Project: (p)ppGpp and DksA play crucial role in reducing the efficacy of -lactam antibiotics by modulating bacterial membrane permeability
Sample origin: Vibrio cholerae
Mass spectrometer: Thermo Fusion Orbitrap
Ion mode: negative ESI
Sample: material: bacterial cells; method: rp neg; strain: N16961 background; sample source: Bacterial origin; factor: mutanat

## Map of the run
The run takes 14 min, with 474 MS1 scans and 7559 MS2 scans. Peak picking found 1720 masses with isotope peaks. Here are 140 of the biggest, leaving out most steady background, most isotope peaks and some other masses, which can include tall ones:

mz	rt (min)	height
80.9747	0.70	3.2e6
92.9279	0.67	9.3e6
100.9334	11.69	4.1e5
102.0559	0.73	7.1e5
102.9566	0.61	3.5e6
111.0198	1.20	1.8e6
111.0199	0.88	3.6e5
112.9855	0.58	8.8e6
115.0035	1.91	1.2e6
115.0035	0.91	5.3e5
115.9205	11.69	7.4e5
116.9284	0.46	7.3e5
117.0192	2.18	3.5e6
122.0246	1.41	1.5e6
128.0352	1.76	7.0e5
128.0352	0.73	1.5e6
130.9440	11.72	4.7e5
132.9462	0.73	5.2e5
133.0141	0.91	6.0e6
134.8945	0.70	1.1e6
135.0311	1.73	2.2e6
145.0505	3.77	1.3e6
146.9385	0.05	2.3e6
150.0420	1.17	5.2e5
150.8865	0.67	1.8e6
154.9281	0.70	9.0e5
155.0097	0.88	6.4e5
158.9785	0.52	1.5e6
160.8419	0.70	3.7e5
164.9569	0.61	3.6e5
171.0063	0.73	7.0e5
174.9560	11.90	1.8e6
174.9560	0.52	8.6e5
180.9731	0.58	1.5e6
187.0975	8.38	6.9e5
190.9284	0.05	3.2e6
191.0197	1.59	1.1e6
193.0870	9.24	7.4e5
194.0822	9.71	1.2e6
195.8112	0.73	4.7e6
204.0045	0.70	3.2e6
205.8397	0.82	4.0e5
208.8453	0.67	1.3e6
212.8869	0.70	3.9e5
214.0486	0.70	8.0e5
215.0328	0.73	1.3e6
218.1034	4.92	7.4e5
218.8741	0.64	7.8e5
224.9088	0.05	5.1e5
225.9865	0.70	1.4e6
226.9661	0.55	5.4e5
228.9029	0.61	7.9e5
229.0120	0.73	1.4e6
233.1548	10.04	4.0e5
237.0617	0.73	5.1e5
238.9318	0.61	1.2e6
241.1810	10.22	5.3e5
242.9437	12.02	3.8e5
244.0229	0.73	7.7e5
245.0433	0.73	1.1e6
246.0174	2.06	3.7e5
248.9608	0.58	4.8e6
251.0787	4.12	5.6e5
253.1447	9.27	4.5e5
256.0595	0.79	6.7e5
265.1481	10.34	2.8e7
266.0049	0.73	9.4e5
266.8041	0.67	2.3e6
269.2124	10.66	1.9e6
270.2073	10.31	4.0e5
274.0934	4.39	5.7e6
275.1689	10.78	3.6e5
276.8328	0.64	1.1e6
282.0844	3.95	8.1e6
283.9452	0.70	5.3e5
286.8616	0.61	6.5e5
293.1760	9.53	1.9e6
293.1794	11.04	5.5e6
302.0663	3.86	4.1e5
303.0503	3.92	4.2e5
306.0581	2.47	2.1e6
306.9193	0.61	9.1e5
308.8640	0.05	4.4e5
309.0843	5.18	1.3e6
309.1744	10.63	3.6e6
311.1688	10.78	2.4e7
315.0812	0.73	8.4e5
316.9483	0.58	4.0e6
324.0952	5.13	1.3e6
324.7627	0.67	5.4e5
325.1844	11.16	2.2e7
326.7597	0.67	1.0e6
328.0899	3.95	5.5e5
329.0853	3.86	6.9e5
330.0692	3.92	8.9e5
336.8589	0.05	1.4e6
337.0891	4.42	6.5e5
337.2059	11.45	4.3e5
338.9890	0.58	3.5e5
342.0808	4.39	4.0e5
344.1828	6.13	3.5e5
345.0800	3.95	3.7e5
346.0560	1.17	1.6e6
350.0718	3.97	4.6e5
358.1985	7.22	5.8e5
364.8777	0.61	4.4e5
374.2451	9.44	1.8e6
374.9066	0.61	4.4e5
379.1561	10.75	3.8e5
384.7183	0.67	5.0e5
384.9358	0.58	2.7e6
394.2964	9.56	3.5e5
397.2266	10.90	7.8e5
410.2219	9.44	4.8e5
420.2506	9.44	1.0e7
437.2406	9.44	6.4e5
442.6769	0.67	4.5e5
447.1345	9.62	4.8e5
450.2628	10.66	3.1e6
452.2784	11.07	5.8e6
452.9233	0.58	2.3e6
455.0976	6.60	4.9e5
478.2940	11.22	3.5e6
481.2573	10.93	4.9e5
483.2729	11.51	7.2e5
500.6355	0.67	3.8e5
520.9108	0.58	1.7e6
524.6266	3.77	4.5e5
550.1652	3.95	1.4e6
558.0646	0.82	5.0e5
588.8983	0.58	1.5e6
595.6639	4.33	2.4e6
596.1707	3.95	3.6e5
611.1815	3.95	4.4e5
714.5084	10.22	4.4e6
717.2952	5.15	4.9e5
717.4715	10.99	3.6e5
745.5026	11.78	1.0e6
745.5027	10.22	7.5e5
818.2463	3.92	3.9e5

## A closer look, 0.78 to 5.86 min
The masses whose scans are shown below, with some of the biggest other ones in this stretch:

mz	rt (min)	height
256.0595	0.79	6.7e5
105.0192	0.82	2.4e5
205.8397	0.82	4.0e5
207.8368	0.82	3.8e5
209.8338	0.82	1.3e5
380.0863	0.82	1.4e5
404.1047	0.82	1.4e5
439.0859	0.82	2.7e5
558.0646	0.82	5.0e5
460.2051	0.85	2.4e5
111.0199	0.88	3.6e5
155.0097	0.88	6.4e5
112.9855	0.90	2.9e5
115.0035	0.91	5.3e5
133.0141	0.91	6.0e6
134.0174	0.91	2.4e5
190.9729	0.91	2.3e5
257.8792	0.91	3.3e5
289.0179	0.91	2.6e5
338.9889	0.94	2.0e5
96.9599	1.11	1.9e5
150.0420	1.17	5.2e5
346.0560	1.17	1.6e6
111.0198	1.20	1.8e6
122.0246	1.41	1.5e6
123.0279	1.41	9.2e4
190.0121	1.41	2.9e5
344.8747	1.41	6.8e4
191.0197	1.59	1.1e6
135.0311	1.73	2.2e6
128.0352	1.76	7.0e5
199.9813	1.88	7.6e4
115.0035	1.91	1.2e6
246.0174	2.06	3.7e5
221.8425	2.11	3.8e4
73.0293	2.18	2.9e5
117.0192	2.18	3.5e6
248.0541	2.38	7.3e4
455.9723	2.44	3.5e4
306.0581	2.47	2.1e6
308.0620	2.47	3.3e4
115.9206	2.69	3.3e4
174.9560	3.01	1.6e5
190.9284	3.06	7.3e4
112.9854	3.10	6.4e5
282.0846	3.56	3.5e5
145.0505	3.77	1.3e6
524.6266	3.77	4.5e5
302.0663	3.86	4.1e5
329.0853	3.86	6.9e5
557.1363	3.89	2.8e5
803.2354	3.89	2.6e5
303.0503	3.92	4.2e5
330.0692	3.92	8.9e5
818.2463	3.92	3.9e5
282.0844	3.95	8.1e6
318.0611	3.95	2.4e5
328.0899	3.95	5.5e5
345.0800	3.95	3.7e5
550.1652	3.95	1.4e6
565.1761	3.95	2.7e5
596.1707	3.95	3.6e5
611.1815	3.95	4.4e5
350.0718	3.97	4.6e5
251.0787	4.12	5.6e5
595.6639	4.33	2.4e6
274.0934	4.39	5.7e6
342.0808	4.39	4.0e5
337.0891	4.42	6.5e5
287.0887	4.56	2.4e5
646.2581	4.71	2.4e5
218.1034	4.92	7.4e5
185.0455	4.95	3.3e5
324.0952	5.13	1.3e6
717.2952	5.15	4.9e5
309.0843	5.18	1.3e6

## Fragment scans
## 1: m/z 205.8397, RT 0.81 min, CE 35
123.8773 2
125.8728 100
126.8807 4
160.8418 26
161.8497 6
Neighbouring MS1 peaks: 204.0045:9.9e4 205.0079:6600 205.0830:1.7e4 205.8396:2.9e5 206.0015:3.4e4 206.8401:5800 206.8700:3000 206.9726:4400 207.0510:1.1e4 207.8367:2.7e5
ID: Reads as inorganic or metal-containing ion. (p = 0.80)

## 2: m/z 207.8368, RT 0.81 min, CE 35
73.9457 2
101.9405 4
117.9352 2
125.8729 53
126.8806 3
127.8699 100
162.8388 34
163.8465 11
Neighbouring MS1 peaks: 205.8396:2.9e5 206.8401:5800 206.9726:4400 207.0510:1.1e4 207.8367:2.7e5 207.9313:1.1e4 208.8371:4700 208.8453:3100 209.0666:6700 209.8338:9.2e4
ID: Reads as inorganic or metal-containing ion. (p = 0.80)

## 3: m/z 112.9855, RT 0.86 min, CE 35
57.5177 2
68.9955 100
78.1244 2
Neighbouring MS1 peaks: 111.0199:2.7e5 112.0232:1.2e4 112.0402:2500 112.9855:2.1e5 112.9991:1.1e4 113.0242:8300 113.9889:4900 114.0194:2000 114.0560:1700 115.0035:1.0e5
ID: Tentatively Trifluoroacetic acid, O=C(O)C(F)(F)F (C2HF3O2, [M-H]-). This scan alone may not settle the call. (p = 0.64).
Peak formulas, by exact mass:
  68.9955 CF3-
Chance of each structure for C2HF3O2 [M-H]-:
  Trifluoroacetic acid, O=C(O)C(F)(F)F, p=64%
  2,2-difluoro-2-hydroxyacetyl fluoride, O=C(F)C(O)(F)F, p=6%
  3,3,4-trifluorodioxetane, FC1OOC1(F)F, p=3%
  other, p=27%

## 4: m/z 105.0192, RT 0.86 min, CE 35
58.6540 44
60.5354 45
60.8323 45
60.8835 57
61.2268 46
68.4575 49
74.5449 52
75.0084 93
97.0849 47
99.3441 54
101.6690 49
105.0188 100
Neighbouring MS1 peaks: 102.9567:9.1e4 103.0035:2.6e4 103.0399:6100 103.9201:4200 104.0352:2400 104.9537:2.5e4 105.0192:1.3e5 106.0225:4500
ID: Composition C3H5O4-; not identified further. This scan alone may not settle the call. Some main peaks are unassigned, so the spectrum may be mixed.

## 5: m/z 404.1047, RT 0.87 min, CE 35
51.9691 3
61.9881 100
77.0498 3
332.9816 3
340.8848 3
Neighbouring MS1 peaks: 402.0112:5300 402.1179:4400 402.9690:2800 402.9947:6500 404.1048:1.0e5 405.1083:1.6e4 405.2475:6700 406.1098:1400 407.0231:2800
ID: Tentative composition C12H22NO14-. (p = 0.59)

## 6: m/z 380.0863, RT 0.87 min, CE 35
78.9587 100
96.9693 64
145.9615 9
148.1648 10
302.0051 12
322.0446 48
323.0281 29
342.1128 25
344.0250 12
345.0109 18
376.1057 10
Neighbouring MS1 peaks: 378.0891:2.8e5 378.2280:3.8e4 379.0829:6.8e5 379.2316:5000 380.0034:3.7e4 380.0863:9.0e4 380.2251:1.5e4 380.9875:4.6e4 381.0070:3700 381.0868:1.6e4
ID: Tentative formulas, best first: C12H19N3O9P-, score 0.67. Top candidate: [M-H]- of C12H20N3O9P. Under C12H19N3O9P-: fragment formulas: 323.0281 C9H12N2O9P-, 322.0446 C9H13N3O8P-, 96.9693 H2O4P-, 78.9587 O3P-. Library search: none.

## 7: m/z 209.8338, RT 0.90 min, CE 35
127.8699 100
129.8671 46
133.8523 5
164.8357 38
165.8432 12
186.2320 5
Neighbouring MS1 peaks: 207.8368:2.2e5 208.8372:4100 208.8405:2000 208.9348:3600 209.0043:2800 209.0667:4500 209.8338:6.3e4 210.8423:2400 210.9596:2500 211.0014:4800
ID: Reads as inorganic or metal-containing ion. (p = 0.80)

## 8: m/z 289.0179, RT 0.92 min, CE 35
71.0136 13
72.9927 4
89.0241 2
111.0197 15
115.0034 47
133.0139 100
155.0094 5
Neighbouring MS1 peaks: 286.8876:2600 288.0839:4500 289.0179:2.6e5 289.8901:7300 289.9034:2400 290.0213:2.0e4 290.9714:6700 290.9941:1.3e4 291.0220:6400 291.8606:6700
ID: Tentative composition C10H9O10-. (p = 0.56).
Peak formulas, by exact mass:
  133.0139 C4H5O5-
  115.0034 C4H3O4-
  71.0136 C3H3O2-
Chance of each structure for C10H10O10 [M-H]-:
  O=CCC1(O)CC(=O)OC(C(=O)O)CC(=O)OOC1=O, p=9%
  1,4,7,10,13-pentaoxacyclopentadecane-2,5,8,11,14-pentone, O=C1COC(=O)COC(=O)COC(=O)COC(=O)CO1, p=4%
  other, p=87%

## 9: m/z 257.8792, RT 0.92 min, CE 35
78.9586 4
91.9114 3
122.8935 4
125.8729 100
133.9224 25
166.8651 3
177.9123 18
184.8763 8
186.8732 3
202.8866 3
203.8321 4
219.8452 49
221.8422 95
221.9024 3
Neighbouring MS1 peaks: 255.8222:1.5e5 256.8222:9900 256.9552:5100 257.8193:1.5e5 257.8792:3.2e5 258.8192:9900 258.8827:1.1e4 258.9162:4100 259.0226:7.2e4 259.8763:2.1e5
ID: Reads as inorganic or metal-containing ion. (p = 0.80)

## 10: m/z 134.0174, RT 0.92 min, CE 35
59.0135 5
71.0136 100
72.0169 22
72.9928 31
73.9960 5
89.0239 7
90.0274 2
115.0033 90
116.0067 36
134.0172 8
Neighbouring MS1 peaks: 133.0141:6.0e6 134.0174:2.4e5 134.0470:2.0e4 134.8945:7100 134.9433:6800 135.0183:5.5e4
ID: [M-H]- of C4H6O5, probably Malic acid, O=C(O)CC(O)C(=O)O. What was isolated is the M+1 isotope of that ion. (p = 0.77)

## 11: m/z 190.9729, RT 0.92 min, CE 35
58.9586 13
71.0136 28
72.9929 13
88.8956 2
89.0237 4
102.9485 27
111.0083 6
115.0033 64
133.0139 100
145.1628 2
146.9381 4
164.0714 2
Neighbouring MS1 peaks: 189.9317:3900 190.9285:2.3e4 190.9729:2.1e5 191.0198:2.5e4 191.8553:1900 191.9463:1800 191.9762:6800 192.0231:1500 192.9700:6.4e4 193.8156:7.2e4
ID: Composition C3H5NaO6P-; not identified further. This ion alone may not settle the call. Some main peaks are unassigned, so the spectrum may be mixed.

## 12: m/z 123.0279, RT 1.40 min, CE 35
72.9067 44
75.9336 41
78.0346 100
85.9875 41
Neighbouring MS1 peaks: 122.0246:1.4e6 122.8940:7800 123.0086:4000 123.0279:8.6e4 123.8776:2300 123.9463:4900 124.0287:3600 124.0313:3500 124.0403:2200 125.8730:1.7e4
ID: Tentative composition C6H4NO2-. What was isolated is the M+1 isotope of that ion.

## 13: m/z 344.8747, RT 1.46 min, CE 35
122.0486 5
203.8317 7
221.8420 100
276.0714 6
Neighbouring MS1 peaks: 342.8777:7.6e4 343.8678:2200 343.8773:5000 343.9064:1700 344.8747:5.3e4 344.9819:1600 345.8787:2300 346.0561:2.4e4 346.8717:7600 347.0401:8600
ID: Reads as inorganic or metal-containing ion. (p = 0.65)

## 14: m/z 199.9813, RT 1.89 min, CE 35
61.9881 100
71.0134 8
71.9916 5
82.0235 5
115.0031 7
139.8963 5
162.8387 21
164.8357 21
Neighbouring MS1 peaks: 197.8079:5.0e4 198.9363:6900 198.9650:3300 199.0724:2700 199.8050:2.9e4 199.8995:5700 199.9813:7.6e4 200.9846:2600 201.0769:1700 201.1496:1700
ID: No confident formula. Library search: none.

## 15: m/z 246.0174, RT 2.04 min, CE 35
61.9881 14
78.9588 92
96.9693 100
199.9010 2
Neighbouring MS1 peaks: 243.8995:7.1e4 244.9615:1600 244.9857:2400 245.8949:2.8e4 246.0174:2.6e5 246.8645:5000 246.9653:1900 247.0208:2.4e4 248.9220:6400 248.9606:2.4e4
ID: Composition C8H9NO6P-; not identified further. (p = 1.00).
Peak formulas, by exact mass:
  96.9693 H2O4P-
  78.9588 O3P-

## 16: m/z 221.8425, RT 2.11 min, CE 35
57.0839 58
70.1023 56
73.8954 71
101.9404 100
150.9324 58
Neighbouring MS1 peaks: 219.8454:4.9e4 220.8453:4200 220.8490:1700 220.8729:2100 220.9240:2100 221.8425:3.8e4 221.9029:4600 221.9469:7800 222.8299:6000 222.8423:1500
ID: Reads as inorganic or metal-containing ion. (p = 0.65)

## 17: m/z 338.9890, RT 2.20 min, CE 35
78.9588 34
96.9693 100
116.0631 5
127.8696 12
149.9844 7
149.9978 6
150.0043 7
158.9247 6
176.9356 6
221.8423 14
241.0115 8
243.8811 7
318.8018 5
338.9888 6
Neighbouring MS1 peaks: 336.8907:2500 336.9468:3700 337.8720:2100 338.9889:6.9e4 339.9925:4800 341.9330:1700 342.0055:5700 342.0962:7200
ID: Ion C6H13O12P2-, likely [M-H]- of C6H14O12P2; structure open. This scan alone may not settle the call. (p = 0.93).
Peak formulas, by exact mass:
  338.9888 C6H13O12P2- (precursor)
  241.0115 C6H10O8P-
  96.9693 H2O4P-
  78.9588 O3P-

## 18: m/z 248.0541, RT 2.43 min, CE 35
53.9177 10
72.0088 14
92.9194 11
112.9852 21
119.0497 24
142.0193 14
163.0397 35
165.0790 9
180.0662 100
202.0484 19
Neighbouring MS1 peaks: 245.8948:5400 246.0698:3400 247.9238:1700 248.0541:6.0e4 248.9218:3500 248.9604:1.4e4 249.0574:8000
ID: Composition C10H11NNaO5-; not identified further. (p = 0.96). Class: Carboxylic acids and derivatives. This ion alone may not settle the call.
Peak formulas, by exact mass:
  202.0484 C9H9NNaO3-
  180.0662 C9H10NO3-
  163.0397 C9H7O3-
  119.0497 C8H7O-
  112.9852 C2H2NaO4-
  72.0088 C2H2NO2-

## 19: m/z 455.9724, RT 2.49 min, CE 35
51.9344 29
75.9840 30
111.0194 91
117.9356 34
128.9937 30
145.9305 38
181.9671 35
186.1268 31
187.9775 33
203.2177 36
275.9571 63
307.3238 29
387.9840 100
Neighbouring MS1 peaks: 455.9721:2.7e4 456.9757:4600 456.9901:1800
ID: Reads as inorganic or metal-containing ion. (p = 0.65)

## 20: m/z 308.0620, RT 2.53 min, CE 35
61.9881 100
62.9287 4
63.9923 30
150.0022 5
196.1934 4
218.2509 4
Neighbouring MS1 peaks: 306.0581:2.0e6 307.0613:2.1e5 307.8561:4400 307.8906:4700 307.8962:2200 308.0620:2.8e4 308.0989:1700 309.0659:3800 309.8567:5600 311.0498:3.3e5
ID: Tentative formulas, best first: C10H14NO10-, score 0.48. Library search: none.

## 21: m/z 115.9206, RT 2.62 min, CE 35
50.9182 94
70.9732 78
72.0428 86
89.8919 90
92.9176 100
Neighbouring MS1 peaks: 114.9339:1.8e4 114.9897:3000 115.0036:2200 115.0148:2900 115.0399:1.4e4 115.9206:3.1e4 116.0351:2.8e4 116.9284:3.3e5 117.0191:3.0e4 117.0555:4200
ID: Reads as inorganic or metal-containing ion. (p = 0.65)

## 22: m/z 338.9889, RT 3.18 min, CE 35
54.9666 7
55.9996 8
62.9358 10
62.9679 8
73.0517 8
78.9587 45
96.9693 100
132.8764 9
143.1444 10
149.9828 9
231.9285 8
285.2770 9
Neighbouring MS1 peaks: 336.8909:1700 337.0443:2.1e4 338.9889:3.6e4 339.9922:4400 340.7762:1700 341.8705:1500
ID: Ion C6H13O12P2-, likely [M-H]- of C6H14O12P2; structure open. This scan alone may not settle the call. (p = 0.86).
Peak formulas, by exact mass:
  96.9693 H2O4P-
  78.9587 O3P-
Chance of each structure for C6H14O12P2 [M-H]-:
  Fosfructose, O=P(O)(O)OCC1OC(O)(COP(=O)(O)O)C(O)C1O, p=25%
  1,6-di-O-phosphono-fructose, O=C(COP(=O)(O)O)C(O)C(O)C(O)COP(=O)(O)O, p=15%
  Fructose 2,6-bisphosphate, O=P(O)(O)OCC1OC(CO)(OP(=O)(O)O)C(O)C1O, p=9%
  Glucose-1,6-diphosphate, O=P(O)(O)OCC1OC(OP(=O)(O)O)C(O)C(O)C1O, p=9%
  O=CC(O)(COP(=O)(O)O)C(O)C(O)COP(=O)(O)O, p=6%
  other, p=36%

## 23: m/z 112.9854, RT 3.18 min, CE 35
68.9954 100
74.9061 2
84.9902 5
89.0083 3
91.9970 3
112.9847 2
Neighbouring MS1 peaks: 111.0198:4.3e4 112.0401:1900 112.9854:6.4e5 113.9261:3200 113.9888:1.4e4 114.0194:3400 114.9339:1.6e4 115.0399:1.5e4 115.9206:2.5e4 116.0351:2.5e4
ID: Tentatively Trifluoroacetic acid, O=C(O)C(F)(F)F (C2HF3O2, [M-H]-). (p = 0.54).
Peak formulas, by exact mass:
  112.9847 C2F3O2- (precursor)
  84.9902 CF3O-
  68.9954 CF3-
Chance of each structure for C2HF3O2 [M-H]-:
  Trifluoroacetic acid, O=C(O)C(F)(F)F, p=54%
  other, p=46%

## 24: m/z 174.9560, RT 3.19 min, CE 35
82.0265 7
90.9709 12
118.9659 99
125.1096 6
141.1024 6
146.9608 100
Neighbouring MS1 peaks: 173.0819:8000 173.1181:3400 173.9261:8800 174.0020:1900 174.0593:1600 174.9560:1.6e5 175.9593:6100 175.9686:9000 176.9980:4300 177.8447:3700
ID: Likely calcium adduct ion: CaC3H3O6-. (p = 0.89)

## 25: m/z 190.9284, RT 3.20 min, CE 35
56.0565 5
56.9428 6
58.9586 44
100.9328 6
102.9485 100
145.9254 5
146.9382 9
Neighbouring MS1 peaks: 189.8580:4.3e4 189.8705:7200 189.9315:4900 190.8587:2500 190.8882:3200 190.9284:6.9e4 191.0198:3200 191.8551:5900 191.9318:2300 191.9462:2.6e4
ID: Reads as inorganic or metal-containing ion. (p = 0.80)

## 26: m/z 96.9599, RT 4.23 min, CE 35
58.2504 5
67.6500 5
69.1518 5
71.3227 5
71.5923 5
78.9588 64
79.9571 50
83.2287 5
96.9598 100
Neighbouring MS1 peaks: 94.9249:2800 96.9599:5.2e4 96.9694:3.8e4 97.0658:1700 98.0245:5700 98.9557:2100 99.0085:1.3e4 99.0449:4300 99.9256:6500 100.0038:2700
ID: Reads as inorganic or metal-containing ion. This scan alone may not settle the call. (p = 0.78)

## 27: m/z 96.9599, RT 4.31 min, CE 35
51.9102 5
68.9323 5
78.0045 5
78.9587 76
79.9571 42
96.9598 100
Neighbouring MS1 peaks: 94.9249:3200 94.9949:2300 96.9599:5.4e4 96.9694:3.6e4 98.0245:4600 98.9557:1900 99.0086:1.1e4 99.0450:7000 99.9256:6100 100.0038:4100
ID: Reads as inorganic or metal-containing ion. This scan alone may not settle the call. (p = 0.78)

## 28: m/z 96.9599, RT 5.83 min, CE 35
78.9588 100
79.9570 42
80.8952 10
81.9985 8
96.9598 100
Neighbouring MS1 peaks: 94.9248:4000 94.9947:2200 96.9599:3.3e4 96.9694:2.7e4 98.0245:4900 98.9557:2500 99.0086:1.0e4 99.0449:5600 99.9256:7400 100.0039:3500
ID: Reads as inorganic or metal-containing ion. This scan alone may not settle the call. (p = 0.78)

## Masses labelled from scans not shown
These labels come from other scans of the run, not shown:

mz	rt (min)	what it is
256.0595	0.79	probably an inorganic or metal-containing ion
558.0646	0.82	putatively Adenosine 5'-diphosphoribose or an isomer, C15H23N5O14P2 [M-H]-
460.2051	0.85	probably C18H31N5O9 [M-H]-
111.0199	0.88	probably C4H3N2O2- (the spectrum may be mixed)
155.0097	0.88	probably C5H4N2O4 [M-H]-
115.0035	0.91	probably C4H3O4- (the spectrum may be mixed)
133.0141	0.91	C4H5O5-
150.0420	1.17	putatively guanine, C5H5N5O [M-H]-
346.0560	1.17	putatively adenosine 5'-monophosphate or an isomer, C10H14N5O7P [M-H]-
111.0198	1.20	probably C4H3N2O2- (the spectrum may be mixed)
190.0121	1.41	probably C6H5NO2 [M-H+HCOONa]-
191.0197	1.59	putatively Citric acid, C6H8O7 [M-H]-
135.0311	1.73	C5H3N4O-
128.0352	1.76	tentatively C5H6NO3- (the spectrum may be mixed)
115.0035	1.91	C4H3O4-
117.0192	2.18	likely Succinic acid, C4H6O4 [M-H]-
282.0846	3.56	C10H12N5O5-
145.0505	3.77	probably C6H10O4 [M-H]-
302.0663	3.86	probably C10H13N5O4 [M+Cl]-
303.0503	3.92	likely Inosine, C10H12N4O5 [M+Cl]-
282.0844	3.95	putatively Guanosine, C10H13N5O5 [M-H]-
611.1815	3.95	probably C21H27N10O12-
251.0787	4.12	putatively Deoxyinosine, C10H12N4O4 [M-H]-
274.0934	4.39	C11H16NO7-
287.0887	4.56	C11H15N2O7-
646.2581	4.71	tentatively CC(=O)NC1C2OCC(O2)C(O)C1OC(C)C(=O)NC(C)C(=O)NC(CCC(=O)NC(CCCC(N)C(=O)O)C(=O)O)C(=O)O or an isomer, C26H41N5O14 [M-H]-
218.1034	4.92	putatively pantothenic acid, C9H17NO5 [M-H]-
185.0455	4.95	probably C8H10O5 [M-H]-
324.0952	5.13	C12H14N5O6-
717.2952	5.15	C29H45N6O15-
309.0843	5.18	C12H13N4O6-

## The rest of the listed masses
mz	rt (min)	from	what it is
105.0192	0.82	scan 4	probably C3H5O4- (the spectrum may be mixed)
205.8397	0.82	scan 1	probably an inorganic or metal-containing ion
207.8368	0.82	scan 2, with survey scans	probably an isotope peak of 205.8397
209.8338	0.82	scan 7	probably an inorganic or metal-containing ion
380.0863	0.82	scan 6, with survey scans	probably an isotope peak of 377.0859
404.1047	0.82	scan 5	tentatively C12H22NO14-
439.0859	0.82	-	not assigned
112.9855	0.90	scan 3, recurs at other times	tentatively Trifluoroacetic acid, C2HF3O2 [M-H]-, usually a lab contaminant (perhaps background, or a peak's tail)
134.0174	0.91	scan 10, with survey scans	probably an isotope peak of 133.0141
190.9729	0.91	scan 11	probably C3H5NaO6P- (the spectrum may be mixed)
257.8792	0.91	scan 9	probably an inorganic or metal-containing ion
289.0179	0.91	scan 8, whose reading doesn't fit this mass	not assigned
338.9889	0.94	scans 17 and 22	probably C6H14O12P2 [M-H]-
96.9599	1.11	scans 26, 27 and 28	probably an inorganic or metal-containing ion
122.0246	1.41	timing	probably [M-H]- of the molecule that gives 190.0121 (C6H5NO2)
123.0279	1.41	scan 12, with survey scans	probably an isotope peak of 122.0246
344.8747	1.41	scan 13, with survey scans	probably an isotope peak of 342.8777
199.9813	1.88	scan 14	not assigned
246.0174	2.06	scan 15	C8H9NO6P-
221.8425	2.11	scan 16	probably an inorganic or metal-containing ion
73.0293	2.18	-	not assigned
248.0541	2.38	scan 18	probably C10H11NNaO5-
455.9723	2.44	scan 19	probably an inorganic or metal-containing ion
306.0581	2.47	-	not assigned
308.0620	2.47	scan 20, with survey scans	probably an isotope peak of 306.0581
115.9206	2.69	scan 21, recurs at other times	probably an inorganic or metal-containing ion (perhaps background, or a peak's tail)
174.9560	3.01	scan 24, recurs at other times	probably a calcium adduct ion (perhaps background, or a peak's tail)
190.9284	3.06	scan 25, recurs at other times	probably an inorganic or metal-containing ion (perhaps background, or a peak's tail)
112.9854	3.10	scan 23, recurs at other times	tentatively Trifluoroacetic acid, C2HF3O2 [M-H]-, usually a lab contaminant (perhaps background, or a peak's tail)
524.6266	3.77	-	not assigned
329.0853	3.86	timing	probably [M+NO3]- of the molecule that gives 302.0663 (C10H13N5O4)
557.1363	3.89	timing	probably [2M+Na-2H]- of the molecule that gives 303.0503 (likely Inosine)
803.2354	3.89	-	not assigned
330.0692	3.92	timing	probably [M+NO3]- of the molecule that gives 303.0503 (likely Inosine)
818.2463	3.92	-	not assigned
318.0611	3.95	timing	probably [M+Cl]- of the molecule that gives 282.0844 (putatively Guanosine)
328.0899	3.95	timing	probably [M+HCOO]- of the molecule that gives 282.0844 (putatively Guanosine)
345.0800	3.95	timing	probably [M+NO3]- of the molecule that gives 282.0844 (putatively Guanosine)
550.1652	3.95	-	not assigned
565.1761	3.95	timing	probably [2M-H]- of the molecule that gives 282.0844 (putatively Guanosine)
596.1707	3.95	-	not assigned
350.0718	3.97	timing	probably [M-H+HCOONa]- of the molecule that gives 282.0844 (putatively Guanosine)
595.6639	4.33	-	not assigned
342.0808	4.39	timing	probably [M-H+HCOONa]- of the molecule that gives 274.0934 (C11H17NO7)
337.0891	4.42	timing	probably [M+NO3]- of the molecule that gives 274.0934 (C11H17NO7)

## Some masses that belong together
- At 1.41 min, 2 masses probably come from one molecule, C6H5NO2: 190.0121 [M-H+HCOONa]- and 122.0246 [M-H]-.
- At 3.86 min, 2 masses probably come from one molecule, C10H13N5O4: 302.0663 [M+Cl]- and 329.0853 [M+NO3]-.
- At 3.92 min, 3 masses probably come from one molecule, likely Inosine (C10H12N4O5): 303.0503 [M+Cl]-, 330.0692 [M+NO3]- and 557.1363 [2M+Na-2H]-.
- At 3.95 min, 6 masses probably come from one molecule, putatively Guanosine (C10H13N5O5): 282.0844 [M-H]-, 328.0899 [M+HCOO]-, 318.0611 [M+Cl]-, 345.0800 [M+NO3]-, 350.0718 [M-H+HCOONa]- and 565.1761 [2M-H]-.
- At 4.39 min, 3 masses probably come from one molecule, C11H17NO7: 274.0934 [M-H]-, 337.0891 [M+NO3]- and 342.0808 [M-H+HCOONa]-.